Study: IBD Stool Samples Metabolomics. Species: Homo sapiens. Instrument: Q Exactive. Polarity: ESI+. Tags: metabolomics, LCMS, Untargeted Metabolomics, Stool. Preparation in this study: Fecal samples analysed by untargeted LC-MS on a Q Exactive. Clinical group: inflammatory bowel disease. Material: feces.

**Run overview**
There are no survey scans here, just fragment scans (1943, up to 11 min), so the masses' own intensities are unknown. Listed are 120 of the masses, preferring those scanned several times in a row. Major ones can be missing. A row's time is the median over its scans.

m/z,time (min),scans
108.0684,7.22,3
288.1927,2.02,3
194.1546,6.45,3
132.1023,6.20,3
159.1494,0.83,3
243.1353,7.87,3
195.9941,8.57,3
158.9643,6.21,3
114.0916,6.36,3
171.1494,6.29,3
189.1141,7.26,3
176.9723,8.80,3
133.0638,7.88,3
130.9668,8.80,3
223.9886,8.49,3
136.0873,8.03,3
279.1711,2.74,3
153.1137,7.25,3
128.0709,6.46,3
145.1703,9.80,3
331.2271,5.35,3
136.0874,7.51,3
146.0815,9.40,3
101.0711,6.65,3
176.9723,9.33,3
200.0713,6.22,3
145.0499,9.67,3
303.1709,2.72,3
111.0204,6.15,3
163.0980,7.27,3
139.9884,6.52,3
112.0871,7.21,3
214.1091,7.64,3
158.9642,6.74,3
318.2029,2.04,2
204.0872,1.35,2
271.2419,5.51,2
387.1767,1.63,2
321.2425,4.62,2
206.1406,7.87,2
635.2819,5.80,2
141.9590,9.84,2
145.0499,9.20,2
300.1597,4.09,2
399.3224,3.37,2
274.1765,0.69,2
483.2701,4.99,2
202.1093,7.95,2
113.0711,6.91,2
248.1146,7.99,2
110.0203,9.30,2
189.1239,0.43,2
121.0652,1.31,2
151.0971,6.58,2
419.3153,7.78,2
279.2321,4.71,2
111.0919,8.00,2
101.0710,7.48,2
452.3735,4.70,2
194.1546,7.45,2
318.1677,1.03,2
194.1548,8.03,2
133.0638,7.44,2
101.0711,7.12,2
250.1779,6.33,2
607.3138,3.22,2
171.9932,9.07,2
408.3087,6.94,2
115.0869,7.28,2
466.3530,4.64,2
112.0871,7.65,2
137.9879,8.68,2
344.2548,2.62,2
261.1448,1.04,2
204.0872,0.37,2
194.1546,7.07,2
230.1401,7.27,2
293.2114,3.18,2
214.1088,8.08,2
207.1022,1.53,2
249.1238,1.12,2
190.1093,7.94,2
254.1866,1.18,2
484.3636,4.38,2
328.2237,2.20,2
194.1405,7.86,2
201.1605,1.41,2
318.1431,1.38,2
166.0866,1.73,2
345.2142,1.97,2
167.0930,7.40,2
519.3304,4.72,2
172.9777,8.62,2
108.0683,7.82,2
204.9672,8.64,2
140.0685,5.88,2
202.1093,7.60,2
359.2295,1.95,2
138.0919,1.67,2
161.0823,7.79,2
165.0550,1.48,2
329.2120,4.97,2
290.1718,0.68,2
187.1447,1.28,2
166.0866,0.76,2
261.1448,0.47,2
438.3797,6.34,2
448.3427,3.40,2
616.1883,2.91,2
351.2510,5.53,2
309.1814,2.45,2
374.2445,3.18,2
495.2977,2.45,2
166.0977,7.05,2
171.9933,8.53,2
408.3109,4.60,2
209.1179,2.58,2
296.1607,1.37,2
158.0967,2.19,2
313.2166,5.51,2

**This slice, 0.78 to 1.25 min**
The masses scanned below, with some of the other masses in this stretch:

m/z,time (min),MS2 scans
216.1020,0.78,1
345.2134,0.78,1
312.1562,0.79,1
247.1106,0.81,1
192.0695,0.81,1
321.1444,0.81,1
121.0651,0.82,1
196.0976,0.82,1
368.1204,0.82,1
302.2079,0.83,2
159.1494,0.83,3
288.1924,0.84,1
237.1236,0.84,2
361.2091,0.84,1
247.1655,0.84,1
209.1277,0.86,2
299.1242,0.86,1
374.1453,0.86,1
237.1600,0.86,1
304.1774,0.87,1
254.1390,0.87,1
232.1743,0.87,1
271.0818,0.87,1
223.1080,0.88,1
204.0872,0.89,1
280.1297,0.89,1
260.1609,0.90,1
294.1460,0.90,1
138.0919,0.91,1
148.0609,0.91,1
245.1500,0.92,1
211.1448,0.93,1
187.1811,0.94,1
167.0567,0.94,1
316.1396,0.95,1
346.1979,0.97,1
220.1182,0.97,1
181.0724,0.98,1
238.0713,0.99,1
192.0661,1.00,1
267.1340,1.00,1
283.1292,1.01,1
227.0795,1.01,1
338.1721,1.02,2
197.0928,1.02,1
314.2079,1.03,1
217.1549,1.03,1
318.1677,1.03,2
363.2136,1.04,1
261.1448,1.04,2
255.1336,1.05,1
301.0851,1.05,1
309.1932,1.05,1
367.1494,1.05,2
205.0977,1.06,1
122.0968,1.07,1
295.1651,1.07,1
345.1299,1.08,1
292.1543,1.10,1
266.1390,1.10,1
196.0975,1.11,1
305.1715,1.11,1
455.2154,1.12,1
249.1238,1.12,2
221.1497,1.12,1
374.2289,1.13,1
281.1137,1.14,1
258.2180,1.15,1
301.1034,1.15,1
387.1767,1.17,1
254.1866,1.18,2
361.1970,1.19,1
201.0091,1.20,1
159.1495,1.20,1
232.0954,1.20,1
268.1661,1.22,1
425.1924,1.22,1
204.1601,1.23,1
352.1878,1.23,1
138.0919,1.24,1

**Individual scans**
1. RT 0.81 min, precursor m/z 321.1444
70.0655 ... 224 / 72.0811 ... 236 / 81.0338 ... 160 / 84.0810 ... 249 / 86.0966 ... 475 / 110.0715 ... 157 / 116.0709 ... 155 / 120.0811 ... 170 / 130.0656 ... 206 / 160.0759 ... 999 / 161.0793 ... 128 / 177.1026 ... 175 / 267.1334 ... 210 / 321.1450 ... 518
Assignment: C16H21N2O5+; most likely C16H20N2O5 as [M+H]+. No structure assigned.
Annotated peaks: 70.0655: C4H8N+; 72.0811: C4H10N+; 81.0338: C5H5O+; 84.0810: C5H10N+; 86.0966: C5H12N+; 116.0709: C5H10NO2+; 120.0811: C8H10N+; 130.0656: C9H8N+; 160.0759: C10H10NO+; 177.1026: C10H13N2O+; 321.1450: precursor

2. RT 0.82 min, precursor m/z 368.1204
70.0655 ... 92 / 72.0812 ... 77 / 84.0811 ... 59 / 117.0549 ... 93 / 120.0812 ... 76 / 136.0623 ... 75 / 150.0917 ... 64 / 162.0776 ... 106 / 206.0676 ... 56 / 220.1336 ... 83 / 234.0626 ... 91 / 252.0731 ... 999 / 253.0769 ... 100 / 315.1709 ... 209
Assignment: C14H18N5O7+; most likely C14H17N5O7 as [M+H]+. No structure assigned. Class: Purine nucleosides.
Annotated peaks: 70.0655: C4H8N+; 72.0812: C4H10N+; 84.0811: C5H10N+; 117.0549: C5H9O3+; 120.0812: C8H10N+; 136.0623: C5H6N5+; 150.0917: C9H12NO+; 162.0776: C7H8N5+; 206.0676: C8H8N5O2+; 234.0626: C9H8N5O3+; 252.0731: C9H10N5O4+
Chance of each structure for C14H17N5O7 [M+H]+: O=C(O)CC(Nc1ncnc2c1ncn2C1CC(O)C(CO)O1)C(=O)O (in silico): 22%; something else: 78%

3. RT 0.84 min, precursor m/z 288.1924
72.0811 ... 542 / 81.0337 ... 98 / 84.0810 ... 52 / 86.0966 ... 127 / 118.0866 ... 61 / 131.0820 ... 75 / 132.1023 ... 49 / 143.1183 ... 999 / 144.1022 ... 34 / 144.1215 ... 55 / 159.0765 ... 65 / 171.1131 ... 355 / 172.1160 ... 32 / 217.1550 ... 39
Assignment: C13H26N3O4+; most likely C13H25N3O4 as [M+H]+. No structure assigned.
Annotated peaks: 72.0811: C4H10N+; 81.0337: C5H5O+; 84.0810: C5H10N+; 86.0966: C5H12N+; 118.0866: C5H12NO2+; 131.0820: C5H11N2O2+; 132.1023: C6H14NO2+; 143.1183: C7H15N2O+; 159.0765: C6H11N2O3+; 171.1131: C8H15N2O2+
Chance of each structure for C13H25N3O4 [M+H]+: Ala-Val-Val, CC(N)C(=O)NC(C(=O)NC(C(=O)O)C(C)C)C(C)C: 35%; Val-Ala-Val, CC(NC(=O)C(N)C(C)C)C(=O)NC(C(=O)O)C(C)C: 4%; something else: 61%

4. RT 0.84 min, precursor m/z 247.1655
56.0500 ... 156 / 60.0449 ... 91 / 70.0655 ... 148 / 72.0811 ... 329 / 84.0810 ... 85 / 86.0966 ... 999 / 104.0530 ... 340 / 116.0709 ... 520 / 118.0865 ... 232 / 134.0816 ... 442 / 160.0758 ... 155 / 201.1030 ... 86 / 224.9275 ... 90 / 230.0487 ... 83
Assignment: C11H23N2O4+; most likely C11H22N2O4 as [M+H]+. No structure assigned. Class: Carboxylic acids and derivatives.
Annotated peaks: 56.0500: C3H6N+; 60.0449: C2H6NO+; 70.0655: C4H8N+; 72.0811: C4H10N+; 84.0810: C5H10N+; 86.0966: C5H12N+; 116.0709: C5H10NO2+; 118.0865: C5H12NO2+; 134.0816: C5H12NO3+

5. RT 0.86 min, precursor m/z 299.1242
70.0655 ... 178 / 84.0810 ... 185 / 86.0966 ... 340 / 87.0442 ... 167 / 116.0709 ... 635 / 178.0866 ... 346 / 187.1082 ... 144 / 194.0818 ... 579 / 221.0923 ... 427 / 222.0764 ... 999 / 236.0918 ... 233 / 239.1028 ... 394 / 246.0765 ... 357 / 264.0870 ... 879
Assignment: Best ion formula, uncertain: C13H19N2O6+.
Annotated peaks: 70.0655: C4H8N+; 84.0810: C5H10N+; 86.0966: C5H12N+; 87.0442: C4H7O2+; 116.0709: C5H10NO2+; 178.0866: C10H12NO2+; 187.1082: C8H15N2O3+; 194.0818: C10H12NO3+; 221.0923: C11H13N2O3+; 222.0764: C11H12NO4+; 236.0918: C12H14NO4+; 239.1028: C11H15N2O4+; 246.0765: C13H12NO4+; 264.0870: C13H14NO5+
Chance of each structure for C13H15NO6 [M+NH4]+: O=C(O)CCc1cc(O)c2n(c1=O)C(C(=O)O)CCC2: 16%; something else: 84%

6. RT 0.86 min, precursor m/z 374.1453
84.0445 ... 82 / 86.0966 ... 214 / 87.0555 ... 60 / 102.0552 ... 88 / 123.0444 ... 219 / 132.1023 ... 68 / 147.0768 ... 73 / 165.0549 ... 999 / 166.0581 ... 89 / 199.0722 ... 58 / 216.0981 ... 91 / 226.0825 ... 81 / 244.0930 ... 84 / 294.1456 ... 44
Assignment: Composition C16H24NO9+; not identified further. Class: Organooxygen compounds.
Annotated peaks: 123.0444: C7H7O2+; 165.0549: C9H9O3+

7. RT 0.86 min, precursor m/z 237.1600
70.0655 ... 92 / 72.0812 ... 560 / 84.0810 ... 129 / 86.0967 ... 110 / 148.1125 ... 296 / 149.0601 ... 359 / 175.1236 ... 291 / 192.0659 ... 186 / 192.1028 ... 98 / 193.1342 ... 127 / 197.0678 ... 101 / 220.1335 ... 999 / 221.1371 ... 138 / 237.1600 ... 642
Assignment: C13H21N2O2+; most likely C13H20N2O2 as [M+H]+. No structure assigned.
Annotated peaks: 70.0655: C4H8N+; 72.0812: C4H10N+; 84.0810: C5H10N+; 86.0967: C5H12N+; 148.1125: C10H14N+; 149.0601: C9H9O2+; 175.1236: C11H15N2+; 192.1028: C11H14NO2+; 193.1342: C11H17N2O+; 220.1335: C13H18NO2+; 237.1600: precursor
Chance of each structure for C13H20N2O2 [M+H]+: N-(4-aminobutyl)-3-(4-hydroxyphenyl)propanimidic acid, NCCCCNC(=O)CCc1ccc(O)cc1: 7%; N-(4-aminobutyl)-3-(2-hydroxyphenyl)propanamide, NCCCCNC(=O)CCc1ccccc1O: 6%; NCCCCNC(=O)CCc1cccc(O)c1 (in silico): 3%; something else: 84%

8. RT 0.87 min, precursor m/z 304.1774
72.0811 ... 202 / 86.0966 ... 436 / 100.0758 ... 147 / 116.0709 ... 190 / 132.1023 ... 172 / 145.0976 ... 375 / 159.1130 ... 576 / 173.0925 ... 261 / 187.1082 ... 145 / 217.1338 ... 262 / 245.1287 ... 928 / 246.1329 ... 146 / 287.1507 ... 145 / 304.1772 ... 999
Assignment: Best ion formula, uncertain: C15H22N5O2+.
Annotated peaks: 72.0811: C4H10N+; 86.0966: C5H12N+; 100.0758: C5H10NO+; 116.0709: C5H10NO2+; 132.1023: C6H14NO2+; 145.0976: C6H13N2O2+; 159.1130: C7H15N2O2+; 217.1338: C13H17N2O+; 245.1287: C14H17N2O2+; 287.1507: C15H19N4O2+; 304.1772: precursor
Chance of each structure for C15H21N5O2 [M+H]+: N=C(N)NCCCC1NC(=O)C(Cc2ccccc2)NC1=O: 17%; something else: 83%

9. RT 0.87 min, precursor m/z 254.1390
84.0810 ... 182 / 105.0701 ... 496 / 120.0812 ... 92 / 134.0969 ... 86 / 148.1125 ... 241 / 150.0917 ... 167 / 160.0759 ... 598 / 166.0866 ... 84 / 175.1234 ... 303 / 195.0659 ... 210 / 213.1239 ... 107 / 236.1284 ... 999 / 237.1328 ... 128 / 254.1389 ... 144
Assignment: C13H20NO4+; most likely C13H19NO4 as [M+H]+. No structure assigned.
Annotated peaks: 84.0810: C5H10N+; 105.0701: C8H9+; 120.0812: C8H10N+; 134.0969: C9H12N+; 148.1125: C10H14N+; 150.0917: C9H12NO+; 160.0759: C10H10NO+; 166.0866: C9H12NO2+; 195.0659: C10H11O4+; 236.1284: C13H18NO3+; 254.1389: precursor

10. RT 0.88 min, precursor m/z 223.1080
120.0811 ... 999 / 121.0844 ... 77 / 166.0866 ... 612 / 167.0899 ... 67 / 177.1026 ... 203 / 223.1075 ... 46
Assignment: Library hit: Glycyl-L-phenylalanine; C11H14N2O3; [M+H]+; NCC(=O)NC(Cc1ccccc1)C(=O)O. Compound class: Organic acids and derivatives > Carboxylic acids and derivatives.
Annotated peaks: 120.0811: C8H10N+ phenylalanine immonium; 166.0866: C9H12NO2+ from *NC(Cc1ccccc1)C(=O)O; 177.1026: C10H13N2O+; 223.1075: precursor

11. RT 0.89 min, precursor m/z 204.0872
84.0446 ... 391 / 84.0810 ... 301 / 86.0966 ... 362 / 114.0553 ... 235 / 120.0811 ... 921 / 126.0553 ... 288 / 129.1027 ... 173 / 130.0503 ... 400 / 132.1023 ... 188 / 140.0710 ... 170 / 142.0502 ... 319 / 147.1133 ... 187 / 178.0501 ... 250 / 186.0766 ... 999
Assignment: Composition C8H14NO5+; not identified further.
Annotated peaks: 84.0446: C4H6NO+; 84.0810: C5H10N+; 86.0966: C5H12N+; 114.0553: C5H8NO2+; 126.0553: C6H8NO2+; 130.0503: C5H8NO3+; 132.1023: C6H14NO2+; 140.0710: C7H10NO2+; 142.0502: C6H8NO3+; 186.0766: C8H12NO4+
Chance of each structure for C8H13NO5 [M+H]+: 2-(propanoylamino)pentanedioic acid, CCC(=O)NC(CCC(=O)O)C(=O)O: 18%; something else: 82%

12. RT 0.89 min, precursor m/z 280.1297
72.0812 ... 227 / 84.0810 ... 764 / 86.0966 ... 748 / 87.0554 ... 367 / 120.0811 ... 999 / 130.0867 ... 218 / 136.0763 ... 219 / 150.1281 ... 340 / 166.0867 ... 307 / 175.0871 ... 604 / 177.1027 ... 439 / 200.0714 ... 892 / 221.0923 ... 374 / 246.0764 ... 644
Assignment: [M+H]+ of C13H17N3O4. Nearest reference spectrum asparaginyl-phenylalanine, NC(=O)CC(N)C(=O)NC(Cc1ccccc1)C(=O)O; the fit is partial, so an isomer is as likely. Compound class: Carboxylic acids and derivatives.
Annotated peaks: 72.0812: C4H10N+; 84.0810: C5H10N+; 86.0966: C5H12N+; 87.0554: C3H7N2O+; 120.0811: C8H10N+; 130.0867: C6H12NO2+; 166.0867: C9H12NO2+; 175.0871: C10H11N2O+; 177.1027: C10H13N2O+; 200.0714: C12H10NO2+; 221.0923: C11H13N2O3+

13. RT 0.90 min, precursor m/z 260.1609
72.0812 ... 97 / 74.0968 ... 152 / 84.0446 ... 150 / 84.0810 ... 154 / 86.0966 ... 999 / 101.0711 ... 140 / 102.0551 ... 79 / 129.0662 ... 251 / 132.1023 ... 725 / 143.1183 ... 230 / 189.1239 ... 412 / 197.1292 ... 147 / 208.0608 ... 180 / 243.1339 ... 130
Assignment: C11H22N3O4+; most likely C11H21N3O4 as [M+H]+. No structure assigned.
Annotated peaks: 72.0812: C4H10N+; 74.0968: C4H12N+; 84.0446: C4H6NO+; 84.0810: C5H10N+; 86.0966: C5H12N+; 101.0711: C4H9N2O+; 102.0551: C4H8NO2+; 129.0662: C5H9N2O2+; 132.1023: C6H14NO2+; 143.1183: C7H15N2O+; 189.1239: C8H17N2O3+; 197.1292: C10H17N2O2+; 243.1339: C11H19N2O4+
Chance of each structure for C11H21N3O4 [M+H]+: Ala-Gly-Ile, CCC(C)C(NC(=O)CNC(=O)C(C)N)C(=O)O: 11%; Ala-Gly-Leu, CC(C)CC(NC(=O)CNC(=O)C(C)N)C(=O)O: 3%; something else: 86%

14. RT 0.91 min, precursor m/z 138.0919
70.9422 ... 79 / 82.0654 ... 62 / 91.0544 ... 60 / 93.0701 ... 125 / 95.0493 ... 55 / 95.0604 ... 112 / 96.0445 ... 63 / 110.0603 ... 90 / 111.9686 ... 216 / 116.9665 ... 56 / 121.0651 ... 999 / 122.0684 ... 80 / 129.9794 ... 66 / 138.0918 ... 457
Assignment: Composition C8H12NO+; not identified further. Possibly formed in the source.
Annotated peaks: 82.0654: C5H8N+; 91.0544: C7H7+; 93.0701: C7H9+; 95.0493: C6H7O+; 96.0445: C5H6NO+; 110.0603: C6H8NO+; 121.0651: C8H9O+; 138.0918: precursor

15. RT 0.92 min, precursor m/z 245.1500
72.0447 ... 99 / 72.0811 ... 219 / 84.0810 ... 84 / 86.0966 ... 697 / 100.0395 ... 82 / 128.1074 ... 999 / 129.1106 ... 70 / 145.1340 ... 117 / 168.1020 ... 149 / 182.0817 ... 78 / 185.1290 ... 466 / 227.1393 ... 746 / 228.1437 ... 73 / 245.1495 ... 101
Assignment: C11H21N2O4+; most likely C11H20N2O4 as [M+H]+. No structure assigned. Class: Fatty Acyls.
Annotated peaks: 72.0447: C3H6NO+; 72.0811: C4H10N+; 84.0810: C5H10N+; 86.0966: C5H12N+; 100.0395: C4H6NO2+; 128.1074: C7H14NO+; 145.1340: C7H17N2O+; 168.1020: C9H14NO2+; 182.0817: C9H12NO3+; 185.1290: C9H17N2O2+; 227.1393: C11H19N2O3+; 245.1495: precursor
Chance of each structure for C11H20N2O4 [M+H]+: CC(=O)NCCCCCNC(=O)CCC(=O)O (in silico): 22%; something else: 78%

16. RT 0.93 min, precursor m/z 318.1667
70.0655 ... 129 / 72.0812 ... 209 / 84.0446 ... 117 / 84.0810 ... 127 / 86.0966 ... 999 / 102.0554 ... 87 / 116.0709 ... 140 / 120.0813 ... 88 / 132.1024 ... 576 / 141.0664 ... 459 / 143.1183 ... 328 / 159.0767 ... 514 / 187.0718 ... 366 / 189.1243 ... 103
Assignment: C13H24N3O6+; most likely C13H23N3O6 as [M+H]+. No structure assigned. Class: Carboxylic acids and derivatives.
Annotated peaks: 70.0655: C4H8N+; 72.0812: C4H10N+; 84.0446: C4H6NO+; 84.0810: C5H10N+; 86.0966: C5H12N+; 102.0554: C4H8NO2+; 116.0709: C5H10NO2+; 120.0813: C8H10N+; 132.1024: C6H14NO2+; 141.0664: C6H9N2O2+; 143.1183: C7H15N2O+; 159.0767: C6H11N2O3+; 187.0718: C7H11N2O4+; 189.1243: C8H17N2O3+
Chance of each structure for C13H23N3O6 [M+H]+: Glu-Gly-Leu, CC(C)CC(NC(=O)CNC(=O)C(N)CCC(=O)O)C(=O)O: 16%; Glu-Gly-Ile, CCC(C)C(NC(=O)CNC(=O)C(N)CCC(=O)O)C(=O)O: 8%; something else: 76%

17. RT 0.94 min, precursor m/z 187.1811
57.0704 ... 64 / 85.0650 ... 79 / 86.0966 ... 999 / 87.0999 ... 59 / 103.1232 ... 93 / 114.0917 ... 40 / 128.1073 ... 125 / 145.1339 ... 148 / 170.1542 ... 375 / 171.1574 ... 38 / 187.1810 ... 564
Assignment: C10H23N2O+; most likely C10H22N2O as [M+H]+. No structure assigned.
Annotated peaks: 57.0704: C4H9+; 85.0650: C5H9O+; 86.0966: C5H12N+; 103.1232: C5H15N2+; 128.1073: C7H14NO+; 145.1339: C7H17N2O+; 170.1542: C10H20NO+; 187.1810: precursor
Chance of each structure for C10H22N2O [M+H]+: C5:0 Cadaverine, CCCCC(=O)NCCCCCN (in silico): 6%; N-(5-aminopentyl)-3-methylbutanamide, CC(C)CC(=O)NCCCCCN (in silico): 5%; something else: 89%

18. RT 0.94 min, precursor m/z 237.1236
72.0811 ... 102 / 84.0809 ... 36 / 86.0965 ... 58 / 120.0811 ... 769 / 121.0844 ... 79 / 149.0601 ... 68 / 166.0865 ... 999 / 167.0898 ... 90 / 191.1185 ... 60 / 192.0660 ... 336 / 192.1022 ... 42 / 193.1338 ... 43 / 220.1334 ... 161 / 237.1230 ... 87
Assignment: Composition C12H17N2O3+; not identified further. Class: Carboxylic acids and derivatives.
Annotated peaks: 72.0811: C4H10N+; 86.0965: C5H12N+; 120.0811: C8H10N+; 149.0601: C9H9O2+; 166.0865: C9H12NO2+; 191.1185: C11H15N2O+; 192.0660: C10H10NO3+; 192.1022: C11H14NO2+; 193.1338: C11H17N2O+; 237.1230: precursor
Chance of each structure for C12H16N2O3 [M+H]+: Ala-phe, CC(N)C(=O)NC(Cc1ccccc1)C(=O)O: 29%; 2-(ethylcarbamoylamino)-3-phenylpropanoic acid, CCNC(=O)NC(Cc1ccccc1)C(=O)O: 8%; beta-Ala-Phe, NCCC(=O)NC(Cc1ccccc1)C(=O)O: 3%; something else: 60%

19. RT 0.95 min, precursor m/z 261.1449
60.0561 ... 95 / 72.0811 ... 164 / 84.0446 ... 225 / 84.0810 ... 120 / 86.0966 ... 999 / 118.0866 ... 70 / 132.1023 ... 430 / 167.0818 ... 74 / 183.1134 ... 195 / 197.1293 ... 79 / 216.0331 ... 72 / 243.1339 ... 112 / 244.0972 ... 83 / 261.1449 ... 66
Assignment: C11H21N2O5+; most likely C11H20N2O5 as [M+H]+. No structure assigned. Class: Carboxylic acids and derivatives.
Annotated peaks: 72.0811: C4H10N+; 84.0446: C4H6NO+; 84.0810: C5H10N+; 86.0966: C5H12N+; 118.0866: C5H12NO2+; 132.1023: C6H14NO2+; 167.0818: C8H11N2O2+; 183.1134: C9H15N2O2+; 197.1293: C10H17N2O2+; 243.1339: C11H19N2O4+; 261.1449: precursor
Chance of each structure for C11H20N2O5 [M+H]+: gamma-Glutamylleucine, CC(C)CC(NC(=O)CCC(N)C(=O)O)C(=O)O: 8%; gamma-Glu-Ile, CCC(C)C(NC(=O)CCC(N)C(=O)O)C(=O)O: 6%; something else: 86%

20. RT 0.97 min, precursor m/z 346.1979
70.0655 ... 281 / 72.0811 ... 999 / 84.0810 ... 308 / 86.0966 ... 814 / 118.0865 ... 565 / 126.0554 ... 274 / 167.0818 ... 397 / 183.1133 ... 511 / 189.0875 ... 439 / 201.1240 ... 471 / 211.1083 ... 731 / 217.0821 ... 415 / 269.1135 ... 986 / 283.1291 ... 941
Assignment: C15H28N3O6+; most likely C15H27N3O6 as [M+H]+. No structure assigned.
Annotated peaks: 70.0655: C4H8N+; 72.0811: C4H10N+; 84.0810: C5H10N+; 86.0966: C5H12N+; 118.0865: C5H12NO2+; 126.0554: C6H8NO2+; 167.0818: C8H11N2O2+; 183.1133: C9H15N2O2+; 189.0875: C7H13N2O4+; 201.1240: C9H17N2O3+; 211.1083: C10H15N2O3+; 217.0821: C8H13N2O5+; 269.1135: C12H17N2O5+; 283.1291: C13H19N2O5+

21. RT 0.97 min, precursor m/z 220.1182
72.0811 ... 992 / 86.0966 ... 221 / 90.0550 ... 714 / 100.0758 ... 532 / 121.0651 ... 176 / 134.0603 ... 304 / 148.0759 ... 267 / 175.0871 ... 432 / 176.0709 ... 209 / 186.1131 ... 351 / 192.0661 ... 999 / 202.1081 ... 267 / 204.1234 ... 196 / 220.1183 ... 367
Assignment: C9H18NO5+; most likely C9H17NO5 as [M+H]+. No structure assigned.
Annotated peaks: 72.0811: C4H10N+; 86.0966: C5H12N+; 90.0550: C3H8NO2+; 100.0758: C5H10NO+; 121.0651: C8H9O+; 134.0603: C8H8NO+; 148.0759: C9H10NO+; 202.1081: C9H16NO4+; 220.1183: precursor
Chance of each structure for C9H17NO5 [M+H]+: pantothenic acid, CC(C)(CO)C(O)C(=O)NCCC(=O)O: 48%; Hyacinthacine c4, CC1C(O)C(O)C2C(O)C(O)C(CO)N12: 7%; 2-[(2,4-dihydroxy-3,3-dimethylbutanoyl)amino]propanoic acid, CC(NC(=O)C(O)C(C)(C)CO)C(=O)O: 5%; CC(C)C(NC(=O)C(O)C(C)O)C(=O)O (in silico): 4%; CC(C)C(NC(=O)CC(O)CO)C(=O)O (in silico): 3%; something else: 33%

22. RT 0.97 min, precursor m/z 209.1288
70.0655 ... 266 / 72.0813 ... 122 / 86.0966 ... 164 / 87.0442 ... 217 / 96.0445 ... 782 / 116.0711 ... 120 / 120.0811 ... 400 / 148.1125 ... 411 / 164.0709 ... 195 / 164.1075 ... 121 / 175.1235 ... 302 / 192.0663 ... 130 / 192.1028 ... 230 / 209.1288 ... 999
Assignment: Best ion formula, uncertain: C11H17N2O2+.
Annotated peaks: 70.0655: C4H8N+; 72.0813: C4H10N+; 86.0966: C5H12N+; 87.0442: C4H7O2+; 96.0445: C5H6NO+; 116.0711: C5H10NO2+; 120.0811: C8H10N+; 148.1125: C10H14N+; 164.0709: C9H10NO2+; 164.1075: C10H14NO+; 192.1028: C11H14NO2+; 209.1288: precursor

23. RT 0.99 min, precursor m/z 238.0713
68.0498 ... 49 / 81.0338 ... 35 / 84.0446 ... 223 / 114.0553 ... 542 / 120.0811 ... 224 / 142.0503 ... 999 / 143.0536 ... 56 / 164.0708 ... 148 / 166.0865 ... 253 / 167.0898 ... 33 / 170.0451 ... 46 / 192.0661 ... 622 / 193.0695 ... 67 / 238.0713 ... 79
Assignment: Composition C11H12NO5+; not identified further. Class: Carboxylic acids and derivatives.
Annotated peaks: 68.0498: C4H6N+; 84.0446: C4H6NO+; 114.0553: C5H8NO2+; 120.0811: C8H10N+; 142.0503: C6H8NO3+; 164.0708: C9H10NO2+; 166.0865: C9H12NO2+; 170.0451: C7H8NO4+; 192.0661: C10H10NO3+; 238.0713: precursor

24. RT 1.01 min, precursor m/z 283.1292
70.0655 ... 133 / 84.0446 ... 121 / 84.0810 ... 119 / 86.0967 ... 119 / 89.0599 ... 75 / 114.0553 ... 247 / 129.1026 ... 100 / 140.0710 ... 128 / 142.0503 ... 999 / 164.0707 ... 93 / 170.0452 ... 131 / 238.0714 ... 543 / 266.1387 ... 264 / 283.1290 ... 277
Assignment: Composition C13H19N2O5+; not identified further.
Annotated peaks: 70.0655: C4H8N+; 84.0446: C4H6NO+; 84.0810: C5H10N+; 86.0967: C5H12N+; 89.0599: C4H9O2+; 114.0553: C5H8NO2+; 129.1026: C6H13N2O+; 140.0710: C7H10NO2+; 142.0503: C6H8NO3+; 164.0707: C9H10NO2+; 170.0452: C7H8NO4+; 238.0714: C11H12NO5+; 283.1290: precursor

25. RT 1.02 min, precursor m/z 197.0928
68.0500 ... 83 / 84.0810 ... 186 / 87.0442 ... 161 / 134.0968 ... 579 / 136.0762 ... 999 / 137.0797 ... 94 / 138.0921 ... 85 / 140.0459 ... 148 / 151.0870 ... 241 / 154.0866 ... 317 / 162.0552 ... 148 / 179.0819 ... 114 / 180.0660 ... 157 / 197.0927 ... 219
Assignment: Composition C9H13N2O3+; not identified further.
Annotated peaks: 68.0500: C4H6N+; 84.0810: C5H10N+; 87.0442: C4H7O2+; 136.0762: C8H10NO+; 138.0921: C8H12NO+; 151.0870: C8H11N2O+; 154.0866: C8H12NO2+; 162.0552: C9H8NO2+; 179.0819: C9H11N2O2+; 180.0660: C9H10NO3+; 197.0927: precursor

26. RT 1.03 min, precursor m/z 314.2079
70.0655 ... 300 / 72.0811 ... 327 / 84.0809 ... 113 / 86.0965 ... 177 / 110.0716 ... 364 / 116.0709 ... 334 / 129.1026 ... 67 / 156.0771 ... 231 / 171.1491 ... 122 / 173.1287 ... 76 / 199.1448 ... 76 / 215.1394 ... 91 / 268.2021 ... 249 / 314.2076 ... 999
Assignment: C15H28N3O4+; most likely C15H27N3O4 as [M+H]+. No structure assigned.
Annotated peaks: 70.0655: C4H8N+; 72.0811: C4H10N+; 84.0809: C5H10N+; 86.0965: C5H12N+; 110.0716: C5H8N3+; 116.0709: C5H10NO2+; 129.1026: C6H13N2O+; 156.0771: C6H10N3O2+; 171.1491: C9H19N2O+; 173.1287: C8H17N2O2+; 199.1448: C10H19N2O2+; 215.1394: C10H19N2O3+; 268.2021: C14H26N3O2+; 314.2076: precursor
Chance of each structure for C15H27N3O4 [M+H]+: Val-Val-Pro, CC(C)C(N)C(=O)NC(C(=O)N1CCCC1C(=O)O)C(C)C: 16%; something else: 84%

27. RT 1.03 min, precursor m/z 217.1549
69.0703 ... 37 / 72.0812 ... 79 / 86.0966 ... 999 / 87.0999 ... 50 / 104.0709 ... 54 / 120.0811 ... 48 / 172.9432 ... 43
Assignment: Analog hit: Leucylvaline | CC(C)CC(N)C(=O)NC(C(=O)O)C(C)C | [M+H]+ | delta -14.0157 | -CH2. Formula C10H20N2O3, [M+H]+. Most simply one CH2 fewer (demethylated form or lower homolog), position undetermined. The formula is firmer than the structure.
Annotated peaks: 69.0703: C5H9+; 72.0812: C4H10N+; 86.0966: C5H12N+; 104.0709: C4H10NO2+

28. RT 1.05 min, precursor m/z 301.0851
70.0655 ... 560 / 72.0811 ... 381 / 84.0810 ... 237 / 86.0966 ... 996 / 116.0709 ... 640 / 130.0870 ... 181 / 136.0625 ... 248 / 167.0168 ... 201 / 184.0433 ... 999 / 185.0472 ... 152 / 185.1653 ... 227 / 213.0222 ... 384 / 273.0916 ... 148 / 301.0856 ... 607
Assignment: Best ion formula, uncertain: C12H17N2O5S+.
Annotated peaks: 70.0655: C4H8N+; 72.0811: C4H10N+; 84.0810: C5H10N+; 86.0966: C5H12N+; 116.0709: C5H10NO2+; 130.0870: C6H12NO2+; 136.0625: C7H8N2O+•; 167.0168: C8H7O2S+; 184.0433: C8H10NO2S+; 213.0222: C9H9O4S+; 273.0916: C11H17N2O4S+; 301.0856: precursor

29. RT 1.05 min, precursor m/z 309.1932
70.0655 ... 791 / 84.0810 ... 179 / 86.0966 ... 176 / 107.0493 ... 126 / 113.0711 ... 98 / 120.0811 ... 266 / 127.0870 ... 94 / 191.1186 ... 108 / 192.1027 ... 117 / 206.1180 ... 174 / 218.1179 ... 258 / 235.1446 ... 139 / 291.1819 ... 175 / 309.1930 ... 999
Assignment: Precursor loses H2O to 291.1819. Ranked ion formulas (unconfirmed): C15H25N4O3+ 0.87. If right, neutral C15H24N4O3, [M+H]+. Assuming C15H25N4O3+: peaks explained: 291.1819 C15H23N4O2+, 235.1446 C13H19N2O2+, 218.1179 C13H16NO2+, 206.1180 C12H16NO2+, 192.1027 C11H14NO2+, 191.1186 C11H15N2O+, 127.0870 C6H11N2O+, 120.0811 C8H10N+, 113.0711 C5H9N2O+, 107.0493 C7H7O+, 86.0966 C5H12N+, 84.0810 C5H10N+, 70.0655 C4H8N+. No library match.

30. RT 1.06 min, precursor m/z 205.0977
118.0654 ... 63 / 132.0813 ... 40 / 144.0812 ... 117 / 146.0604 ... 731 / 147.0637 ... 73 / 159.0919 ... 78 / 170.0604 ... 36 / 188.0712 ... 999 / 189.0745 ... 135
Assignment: Putatively Tryptophan (C11H12N2O2, [M+H]+): NC(Cc1c[nH]c2ccccc12)C(=O)O The spectrum does not separate it from O=C(O)CNCc1c[nH]c2ccccc12. Class: Organoheterocyclic compounds > Indoles and derivatives.
Annotated peaks: 118.0654: C8H8N+; 132.0813: C9H10N+; 144.0812: C10H10N+; 146.0604: C9H8NO+; 159.0919: C10H11N2+; 170.0604: C11H8NO+; 188.0712: C11H10NO2+

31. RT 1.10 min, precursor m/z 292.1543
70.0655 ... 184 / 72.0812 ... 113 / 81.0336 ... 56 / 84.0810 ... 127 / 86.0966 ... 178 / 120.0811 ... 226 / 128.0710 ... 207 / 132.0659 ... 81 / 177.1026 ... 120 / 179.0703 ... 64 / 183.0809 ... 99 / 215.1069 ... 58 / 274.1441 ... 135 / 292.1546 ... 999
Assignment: Best ion formula, uncertain: C16H22NO4+.
Annotated peaks: 70.0655: C4H8N+; 72.0812: C4H10N+; 81.0336: C5H5O+; 84.0810: C5H10N+; 86.0966: C5H12N+; 120.0811: C8H10N+; 128.0710: C6H10NO2+; 132.0659: C5H10NO3+; 179.0703: C10H11O3+; 183.0809: C13H11O+; 215.1069: C14H15O2+; 274.1441: C16H20NO3+; 292.1546: precursor

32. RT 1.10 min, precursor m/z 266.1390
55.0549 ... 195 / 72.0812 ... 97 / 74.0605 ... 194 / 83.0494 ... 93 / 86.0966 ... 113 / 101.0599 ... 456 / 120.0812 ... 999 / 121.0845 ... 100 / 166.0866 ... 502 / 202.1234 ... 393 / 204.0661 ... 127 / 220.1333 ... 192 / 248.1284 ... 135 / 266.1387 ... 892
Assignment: Composition C14H20NO4+; not identified further. Class: Carboxylic acids and derivatives.
Annotated peaks: 55.0549: C4H7+; 72.0812: C4H10N+; 74.0605: C3H8NO+; 83.0494: C5H7O+; 86.0966: C5H12N+; 101.0599: C5H9O2+; 120.0812: C8H10N+; 166.0866: C9H12NO2+; 202.1234: C13H16NO+; 204.0661: C11H10NO3+; 220.1333: C13H18NO2+; 248.1284: C14H18NO3+; 266.1387: precursor

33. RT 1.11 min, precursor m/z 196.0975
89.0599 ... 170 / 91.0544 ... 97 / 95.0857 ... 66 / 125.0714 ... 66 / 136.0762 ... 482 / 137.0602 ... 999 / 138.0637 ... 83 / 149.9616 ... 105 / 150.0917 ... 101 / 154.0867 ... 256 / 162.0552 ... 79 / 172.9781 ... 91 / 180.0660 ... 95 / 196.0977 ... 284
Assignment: C10H13NO3, seen as [M+H]+; assigned to N-Acetyldopamine, CC(=O)NCCc1ccc(O)c(O)c1. Class: Phenols.
Annotated peaks: 89.0599: C4H9O2+; 91.0544: C7H7+ benzyl/tropylium; 95.0857: C7H11+; 136.0762: C8H10NO+; 137.0602: C8H9O2+ from *CCc1ccc(O)c(O)c1; 150.0917: C9H12NO+; 154.0867: C8H12NO2+; 162.0552: C9H8NO2+; 180.0660: C9H10NO3+; 196.0977: precursor
Chance of each structure for C10H13NO3 [M+H]+: N-Acetyldopamine, CC(=O)NCCc1ccc(O)c(O)c1: 93%; something else: 7%

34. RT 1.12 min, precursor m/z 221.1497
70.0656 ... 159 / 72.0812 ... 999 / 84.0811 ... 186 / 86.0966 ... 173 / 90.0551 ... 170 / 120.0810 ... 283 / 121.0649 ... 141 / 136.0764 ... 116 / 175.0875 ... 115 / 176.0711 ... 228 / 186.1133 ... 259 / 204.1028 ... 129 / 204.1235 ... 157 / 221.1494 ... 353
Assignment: Composition C9H21N2O4+; not identified further.
Annotated peaks: 70.0656: C4H8N+; 72.0812: C4H10N+; 84.0811: C5H10N+; 86.0966: C5H12N+; 90.0551: C3H8NO2+; 120.0810: C8H10N+; 121.0649: C8H9O+; 136.0764: C8H10NO+; 186.1133: C9H16NO3+; 204.1235: C9H18NO4+; 221.1494: precursor

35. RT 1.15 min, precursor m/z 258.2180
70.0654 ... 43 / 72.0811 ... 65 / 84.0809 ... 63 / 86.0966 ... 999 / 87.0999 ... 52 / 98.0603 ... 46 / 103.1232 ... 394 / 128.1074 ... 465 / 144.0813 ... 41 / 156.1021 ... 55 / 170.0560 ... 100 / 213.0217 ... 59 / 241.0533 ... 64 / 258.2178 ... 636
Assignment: C13H28N3O2+; most likely C13H27N3O2 as [M+H]+. No structure assigned. Class: Carboxylic acids and derivatives.
Annotated peaks: 70.0654: C4H8N+; 72.0811: C4H10N+; 84.0809: C5H10N+; 86.0966: C5H12N+; 98.0603: C5H8NO+; 103.1232: C5H15N2+; 128.1074: C7H14NO+; 156.1021: C8H14NO2+; 258.2178: precursor
Chance of each structure for C13H27N3O2 [M+H]+: CC(=O)NC(CC(C)C)C(=O)NCCCCCN (in silico): 10%; CCC(C)C(NC(C)=O)C(=O)NCCCCCN (in silico): 8%; something else: 82%

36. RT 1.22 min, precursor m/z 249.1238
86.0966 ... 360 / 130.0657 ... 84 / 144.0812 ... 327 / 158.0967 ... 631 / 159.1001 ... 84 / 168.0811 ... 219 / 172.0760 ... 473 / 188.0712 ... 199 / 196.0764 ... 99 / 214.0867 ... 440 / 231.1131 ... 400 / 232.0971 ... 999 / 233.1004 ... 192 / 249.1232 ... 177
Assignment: Composition C13H17N2O3+; not identified further.
Annotated peaks: 86.0966: C5H12N+; 130.0657: C9H8N+; 144.0812: C10H10N+; 158.0967: C11H12N+; 168.0811: C12H10N+; 172.0760: C11H10NO+; 188.0712: C11H10NO2+; 196.0764: C13H10NO+; 214.0867: C13H12NO2+; 231.1131: C13H15N2O2+; 232.0971: C13H14NO3+; 249.1232: precursor
Chance of each structure for C13H16N2O3 [M+H]+: 2-amino-3-[2-(2-hydroxyethyl)-1H-indol-3-yl]propanoic acid, NC(Cc1c(CCO)[nH]c2ccccc12)C(=O)O: 20%; something else: 80%

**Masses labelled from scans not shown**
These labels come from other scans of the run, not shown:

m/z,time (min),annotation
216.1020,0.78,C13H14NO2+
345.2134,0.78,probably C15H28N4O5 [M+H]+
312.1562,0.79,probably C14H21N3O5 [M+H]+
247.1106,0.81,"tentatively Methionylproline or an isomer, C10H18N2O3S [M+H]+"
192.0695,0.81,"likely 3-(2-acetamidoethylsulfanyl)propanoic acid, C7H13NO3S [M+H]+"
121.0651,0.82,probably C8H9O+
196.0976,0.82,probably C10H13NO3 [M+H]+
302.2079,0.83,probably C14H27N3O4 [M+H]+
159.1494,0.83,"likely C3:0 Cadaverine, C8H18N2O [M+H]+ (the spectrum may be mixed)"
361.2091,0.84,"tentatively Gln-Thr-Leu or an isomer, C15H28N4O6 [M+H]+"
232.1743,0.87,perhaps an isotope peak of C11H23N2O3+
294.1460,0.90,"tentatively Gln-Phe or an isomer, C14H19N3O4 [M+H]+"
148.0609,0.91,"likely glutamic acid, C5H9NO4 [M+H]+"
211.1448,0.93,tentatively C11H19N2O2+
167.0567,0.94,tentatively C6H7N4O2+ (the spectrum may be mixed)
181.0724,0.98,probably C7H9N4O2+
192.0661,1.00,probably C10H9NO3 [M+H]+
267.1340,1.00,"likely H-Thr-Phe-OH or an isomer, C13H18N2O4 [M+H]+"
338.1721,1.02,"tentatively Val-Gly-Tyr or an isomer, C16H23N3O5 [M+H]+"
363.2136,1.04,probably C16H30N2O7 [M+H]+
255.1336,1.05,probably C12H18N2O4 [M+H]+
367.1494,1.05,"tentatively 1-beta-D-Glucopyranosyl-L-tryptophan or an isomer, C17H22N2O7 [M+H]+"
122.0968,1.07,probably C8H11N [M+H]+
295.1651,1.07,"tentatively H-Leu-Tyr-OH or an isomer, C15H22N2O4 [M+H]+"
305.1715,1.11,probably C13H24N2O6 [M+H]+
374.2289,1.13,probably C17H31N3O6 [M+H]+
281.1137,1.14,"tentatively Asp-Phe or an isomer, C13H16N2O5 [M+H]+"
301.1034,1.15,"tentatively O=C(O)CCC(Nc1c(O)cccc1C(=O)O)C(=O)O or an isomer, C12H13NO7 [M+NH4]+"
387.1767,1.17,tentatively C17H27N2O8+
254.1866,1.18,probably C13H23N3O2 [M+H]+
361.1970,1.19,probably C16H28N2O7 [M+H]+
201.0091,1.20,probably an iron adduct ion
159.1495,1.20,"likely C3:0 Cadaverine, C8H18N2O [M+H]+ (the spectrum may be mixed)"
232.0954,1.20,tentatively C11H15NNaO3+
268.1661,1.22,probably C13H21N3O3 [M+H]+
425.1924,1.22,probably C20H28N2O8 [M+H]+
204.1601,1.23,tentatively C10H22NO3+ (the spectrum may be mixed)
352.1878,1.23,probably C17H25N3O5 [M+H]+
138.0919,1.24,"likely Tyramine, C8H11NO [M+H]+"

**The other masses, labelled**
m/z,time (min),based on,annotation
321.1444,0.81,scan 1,probably C16H20N2O5 [M+H]+
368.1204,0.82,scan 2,probably C14H17N5O7 [M+H]+
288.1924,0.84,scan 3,probably C13H25N3O4 [M+H]+
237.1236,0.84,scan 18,C12H17N2O3+
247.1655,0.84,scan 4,probably C11H22N2O4 [M+H]+
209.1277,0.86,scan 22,tentatively C11H17N2O2+
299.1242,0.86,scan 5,tentatively C13H19N2O6+
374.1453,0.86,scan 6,C16H24NO9+
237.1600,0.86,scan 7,probably C13H20N2O2 [M+H]+
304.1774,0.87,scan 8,tentatively C15H22N5O2+
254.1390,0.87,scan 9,probably C13H19NO4 [M+H]+
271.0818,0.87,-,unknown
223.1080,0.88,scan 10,"putatively Glycyl-L-phenylalanine, C11H14N2O3 [M+H]+"
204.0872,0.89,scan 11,C8H14NO5+
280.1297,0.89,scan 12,"tentatively asparaginyl-phenylalanine or an isomer, C13H17N3O4 [M+H]+"
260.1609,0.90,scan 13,probably C11H21N3O4 [M+H]+
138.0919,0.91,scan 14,C8H12NO+
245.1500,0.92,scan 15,probably C11H20N2O4 [M+H]+
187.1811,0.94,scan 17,probably C10H22N2O [M+H]+
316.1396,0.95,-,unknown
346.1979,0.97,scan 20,probably C15H27N3O6 [M+H]+
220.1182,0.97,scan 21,probably C9H17NO5 [M+H]+
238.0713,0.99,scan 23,C11H12NO5+
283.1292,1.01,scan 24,C13H19N2O5+
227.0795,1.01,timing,probably [M+Na]+ of the molecule that gives 205.0977 (putatively Tryptophan or an isomer)
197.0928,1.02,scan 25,C9H13N2O3+
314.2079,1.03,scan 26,probably C15H27N3O4 [M+H]+
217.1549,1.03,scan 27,probably C10H20N2O3 [M+H]+
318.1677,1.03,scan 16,probably C13H23N3O6 [M+H]+
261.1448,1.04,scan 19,probably C11H20N2O5 [M+H]+
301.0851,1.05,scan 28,tentatively C12H17N2O5S+
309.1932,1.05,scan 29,unknown
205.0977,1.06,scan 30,"putatively Tryptophan or an isomer, C11H12N2O2 [M+H]+"
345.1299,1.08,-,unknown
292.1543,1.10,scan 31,tentatively C16H22NO4+
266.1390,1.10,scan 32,C14H20NO4+
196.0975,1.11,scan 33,"N-Acetyldopamine, C10H13NO3 [M+H]+"
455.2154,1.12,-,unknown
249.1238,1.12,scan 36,C13H17N2O3+
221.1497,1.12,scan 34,C9H21N2O4+
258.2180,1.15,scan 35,probably C13H27N3O2 [M+H]+

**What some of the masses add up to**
- At 1.06 min, 2 masses probably come from one molecule, putatively Tryptophan or an isomer (C11H12N2O2): 205.0977 [M+H]+ and 227.0795 [M+Na]+.